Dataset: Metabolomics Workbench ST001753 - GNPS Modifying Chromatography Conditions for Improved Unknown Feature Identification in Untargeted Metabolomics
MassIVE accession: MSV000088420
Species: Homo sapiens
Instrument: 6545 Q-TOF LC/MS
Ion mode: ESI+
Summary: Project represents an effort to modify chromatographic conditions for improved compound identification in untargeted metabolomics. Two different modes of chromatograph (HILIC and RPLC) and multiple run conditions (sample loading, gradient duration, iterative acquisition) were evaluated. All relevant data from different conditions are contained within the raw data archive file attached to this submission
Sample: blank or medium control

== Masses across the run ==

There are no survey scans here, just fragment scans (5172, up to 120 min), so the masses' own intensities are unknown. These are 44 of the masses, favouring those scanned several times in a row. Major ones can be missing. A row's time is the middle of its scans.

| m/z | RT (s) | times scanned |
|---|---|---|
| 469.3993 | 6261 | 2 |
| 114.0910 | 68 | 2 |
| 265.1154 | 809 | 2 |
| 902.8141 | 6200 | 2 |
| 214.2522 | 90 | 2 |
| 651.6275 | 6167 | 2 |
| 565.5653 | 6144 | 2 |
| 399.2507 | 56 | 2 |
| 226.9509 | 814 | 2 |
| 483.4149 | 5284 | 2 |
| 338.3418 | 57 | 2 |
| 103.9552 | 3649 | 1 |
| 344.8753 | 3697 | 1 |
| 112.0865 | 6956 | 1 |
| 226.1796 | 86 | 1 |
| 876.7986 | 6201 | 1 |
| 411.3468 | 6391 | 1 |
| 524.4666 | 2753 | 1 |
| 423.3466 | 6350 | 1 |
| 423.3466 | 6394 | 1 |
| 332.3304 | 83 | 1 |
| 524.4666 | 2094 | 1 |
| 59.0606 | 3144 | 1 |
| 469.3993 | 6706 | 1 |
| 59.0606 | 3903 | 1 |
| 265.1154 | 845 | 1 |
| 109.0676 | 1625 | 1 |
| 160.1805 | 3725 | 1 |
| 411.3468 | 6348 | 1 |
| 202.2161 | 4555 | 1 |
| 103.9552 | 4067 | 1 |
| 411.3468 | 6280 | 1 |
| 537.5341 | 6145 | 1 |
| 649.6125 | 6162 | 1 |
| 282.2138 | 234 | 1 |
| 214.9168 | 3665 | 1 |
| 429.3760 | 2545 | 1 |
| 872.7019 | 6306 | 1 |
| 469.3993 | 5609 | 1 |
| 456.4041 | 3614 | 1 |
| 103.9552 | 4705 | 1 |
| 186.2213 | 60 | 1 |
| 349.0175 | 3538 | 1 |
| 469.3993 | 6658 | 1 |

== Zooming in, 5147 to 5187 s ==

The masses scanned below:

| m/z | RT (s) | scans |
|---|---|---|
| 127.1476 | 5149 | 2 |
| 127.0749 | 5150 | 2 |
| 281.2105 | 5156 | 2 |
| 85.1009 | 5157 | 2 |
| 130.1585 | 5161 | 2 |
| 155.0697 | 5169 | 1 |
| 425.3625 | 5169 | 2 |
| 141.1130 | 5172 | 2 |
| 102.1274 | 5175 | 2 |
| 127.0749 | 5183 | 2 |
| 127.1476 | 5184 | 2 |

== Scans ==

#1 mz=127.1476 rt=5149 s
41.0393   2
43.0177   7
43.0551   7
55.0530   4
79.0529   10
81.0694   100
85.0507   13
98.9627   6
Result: Ion formula probably C9H19+. This spectrum alone may not be enough to confirm it. Much of the strong signal is not assigned to this ion.

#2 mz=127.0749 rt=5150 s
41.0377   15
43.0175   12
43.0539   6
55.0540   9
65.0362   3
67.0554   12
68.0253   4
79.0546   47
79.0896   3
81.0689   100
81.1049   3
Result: Ion formula C7H11O2+; adduct and structure open. Confidence 1.00.
Peaks:
  41.0377: C3H5+
  43.0175: C2H3O+
  43.0539: C3H7+
  55.0540: C4H7+
  79.0546: C6H7+
  81.0689: C6H9+

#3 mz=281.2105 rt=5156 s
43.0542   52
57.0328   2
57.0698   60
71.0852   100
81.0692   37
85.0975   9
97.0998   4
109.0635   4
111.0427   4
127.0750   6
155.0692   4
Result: Ion formula C17H29O3+; adduct and structure open. Confidence 0.99.
Peaks:
  43.0542: C3H7+
  57.0698: C4H9+
  71.0852: C5H11+
  81.0692: C6H9+
  127.0750: C7H11O2+

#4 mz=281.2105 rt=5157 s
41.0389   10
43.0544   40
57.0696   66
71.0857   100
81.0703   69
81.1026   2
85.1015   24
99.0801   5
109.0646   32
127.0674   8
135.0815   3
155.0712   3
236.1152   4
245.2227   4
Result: Ion formula C17H29O3+; adduct and structure open. Confidence 0.99.
Peaks:
  41.0389: C3H5+
  43.0544: C3H7+
  57.0696: C4H9+
  71.0857: C5H11+
  81.0703: C6H9+
  85.1015: C6H13+
  99.0801: C6H11O+
  109.0646: C7H9O+

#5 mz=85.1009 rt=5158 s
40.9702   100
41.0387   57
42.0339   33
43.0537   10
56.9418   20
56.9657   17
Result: Ion formula C6H13+; adduct and structure open. Much of the strong signal is not assigned to this ion.

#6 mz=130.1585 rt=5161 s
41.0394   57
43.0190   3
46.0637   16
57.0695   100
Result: Ion formula C8H20N+; adduct and structure open. Confidence 1.00. Likely class: Organonitrogen compounds.
Peaks:
  41.0394: C3H5+
  57.0695: C4H9+

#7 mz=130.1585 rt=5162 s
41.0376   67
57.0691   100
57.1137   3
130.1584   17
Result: Ion formula C8H20N+; adduct and structure open. Confidence 0.96. Likely class: Organonitrogen compounds. This scan alone may not settle the call.
Peaks:
  41.0376: C3H5+
  57.0691: C4H9+
  130.1584: C8H20N+ (precursor)

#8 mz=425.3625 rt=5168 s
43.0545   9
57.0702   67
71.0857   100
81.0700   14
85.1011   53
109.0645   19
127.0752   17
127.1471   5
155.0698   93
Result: Level 2: DINCH | C26H48O4 | [M+H]+ | CC(C)CCCCCCOC(=O)C1CCCCC1C(=O)OCCCCCCC(C)C Regioisomers cannot be ruled out by MS2.
Peaks:
  57.0702: C4H9+ (*CC(C)C)
  71.0857: C5H11+ (*CCC(C)C)
  81.0700: C6H9+
  85.1011: C6H13+ (*CCCC(C)C)
  109.0645: C7H9O+
  127.0752: C7H11O2+
  127.1471: C9H19+ (*CCCCCCC(C)C)
  155.0698: C8H11O3+

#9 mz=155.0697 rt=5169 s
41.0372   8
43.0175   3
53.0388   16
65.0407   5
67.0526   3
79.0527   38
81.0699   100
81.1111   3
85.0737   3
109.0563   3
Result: Ion formula probably C8H11O3+. This spectrum alone may not be enough to confirm it. Confidence 0.59.
Peaks:
  53.0388: C4H5+
  81.0699: C6H9+

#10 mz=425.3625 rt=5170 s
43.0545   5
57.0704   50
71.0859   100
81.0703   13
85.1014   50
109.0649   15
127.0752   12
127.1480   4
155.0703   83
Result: DINCH, C26H48O4, [M+H]+, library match (level 2). SMILES CC(C)CCCCCCOC(=O)C1CCCCC1C(=O)OCCCCCCC(C)C.
Peaks:
  57.0704: C4H9+ (*CC(C)C)
  71.0859: C5H11+ (*CCC(C)C)
  81.0703: C6H9+
  85.1014: C6H13+ (*CCCC(C)C)
  109.0649: C7H9O+
  127.0752: C7H11O2+
  127.1480: C9H19+ (*CCCCCCC(C)C)
  155.0703: C8H11O3+

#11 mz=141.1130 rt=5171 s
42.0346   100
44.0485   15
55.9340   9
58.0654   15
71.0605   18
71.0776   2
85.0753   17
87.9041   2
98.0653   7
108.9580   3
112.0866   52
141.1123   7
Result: [M+H]+, C6H12N4, C1N2CN3CN1CN(C2)C3, Methenamine [level 2] No standard was run, so an isomer is possible. Belongs to Triazinanes.
Peaks:
  42.0346: C2H4N+
  44.0485: C2H6N+
  58.0654: C3H8N+
  71.0605: C3H7N2+
  85.0753: C4H9N2+
  112.0866: C5H10N3+
  141.1123: C6H13N4+ (precursor)

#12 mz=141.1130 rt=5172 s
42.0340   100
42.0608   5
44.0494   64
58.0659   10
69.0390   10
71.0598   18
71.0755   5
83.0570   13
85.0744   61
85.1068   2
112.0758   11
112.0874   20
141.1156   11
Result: [M+H]+, C6H12N4, C1N2CN3CN1CN(C2)C3, Methenamine [level 2]. Class: Triazinanes.
Peaks:
  42.0340: C2H4N+
  44.0494: C2H6N+
  58.0659: C3H8N+
  71.0598: C3H7N2+
  112.0874: C5H10N3+

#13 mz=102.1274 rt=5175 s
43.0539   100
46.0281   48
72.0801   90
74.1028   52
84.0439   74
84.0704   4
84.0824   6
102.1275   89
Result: Ion formula C6H16N+; adduct and structure open. Confidence 0.99. Likely class: Organonitrogen compounds.
Peaks:
  43.0539: C3H7+
  72.0801: C4H10N+
  102.1275: C6H16N+ (precursor)

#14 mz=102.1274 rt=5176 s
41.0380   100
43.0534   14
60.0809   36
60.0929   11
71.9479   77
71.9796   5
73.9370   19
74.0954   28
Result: [M+H]+ of C6H15N; best candidate, uncertain: hexylamine, CCCCCCN. Confidence 0.56. Likely class: Organonitrogen compounds.
Chance of each structure for C6H15N [M+H]+:
  hexylamine, CCCCCCN, p=0.56
  Triethylamine, CCN(CC)CC, p=0.07
  Diisopropylamine, CC(C)NC(C)C, p=0.06
  other, p=0.31
Peaks:
  41.0380: C3H5+
  43.0534: C3H7+
  60.0809: C3H10N+
  74.0954: C4H12N+

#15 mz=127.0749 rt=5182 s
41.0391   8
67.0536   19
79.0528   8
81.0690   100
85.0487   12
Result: Ion C7H11O2+, likely [M+H]+ of C7H10O2; structure open. Confidence 0.93.
Peaks:
  41.0391: C3H5+
  67.0536: C5H7+
  81.0690: C6H9+

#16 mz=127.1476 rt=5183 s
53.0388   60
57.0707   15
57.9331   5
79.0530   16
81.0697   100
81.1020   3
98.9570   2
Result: Ion formula C9H19+; adduct and structure open. Much of the strong signal is not assigned to this ion.

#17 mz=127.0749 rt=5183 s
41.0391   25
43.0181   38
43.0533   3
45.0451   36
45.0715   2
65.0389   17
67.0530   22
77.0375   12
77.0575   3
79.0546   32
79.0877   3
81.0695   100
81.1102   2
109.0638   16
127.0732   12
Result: Ion C7H11O2+, likely [M+H]+ of C7H10O2; structure open. Confidence 0.85.
Peaks:
  41.0391: C3H5+
  43.0181: C2H3O+
  65.0389: C5H5+
  77.0375: C6H5+
  79.0546: C6H7+
  81.0695: C6H9+
  109.0638: C7H9O+

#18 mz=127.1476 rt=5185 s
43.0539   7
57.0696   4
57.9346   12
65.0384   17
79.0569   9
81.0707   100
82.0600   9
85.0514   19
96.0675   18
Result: Ion formula probably C9H19+. Much of the strong signal is not assigned to this ion.

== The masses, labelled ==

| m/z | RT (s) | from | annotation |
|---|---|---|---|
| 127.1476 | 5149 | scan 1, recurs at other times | tentatively C9H19+ (the spectrum may be mixed) (perhaps background, or a peak's tail) |
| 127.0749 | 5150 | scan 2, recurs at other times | C7H11O2+ (perhaps background, or a peak's tail) |
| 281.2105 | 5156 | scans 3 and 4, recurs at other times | C17H29O3+ (perhaps background, or a peak's tail) |
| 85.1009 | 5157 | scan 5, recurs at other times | probably C6H13+ (the spectrum may be mixed) (perhaps background, or a peak's tail) |
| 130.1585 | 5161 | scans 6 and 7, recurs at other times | C8H20N+ (perhaps background, or a peak's tail) |
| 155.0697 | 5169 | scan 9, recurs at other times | tentatively C8H11O3+ (perhaps background, or a peak's tail) |
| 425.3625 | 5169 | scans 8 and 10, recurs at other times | putatively DINCH, C26H48O4 [M+H]+, usually a lab contaminant (perhaps background, or a peak's tail) |
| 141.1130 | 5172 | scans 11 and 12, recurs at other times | putatively Methenamine, C6H12N4 [M+H]+, usually a lab contaminant (perhaps background, or a peak's tail) |
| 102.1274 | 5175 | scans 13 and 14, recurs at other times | tentatively hexylamine, C6H15N [M+H]+ (perhaps background, or a peak's tail) |
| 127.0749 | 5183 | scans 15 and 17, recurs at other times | probably C7H10O2 [M+H]+ (perhaps background, or a peak's tail) |
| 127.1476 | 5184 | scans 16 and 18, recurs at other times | probably C9H19+ (the spectrum may be mixed) (perhaps background, or a peak's tail) |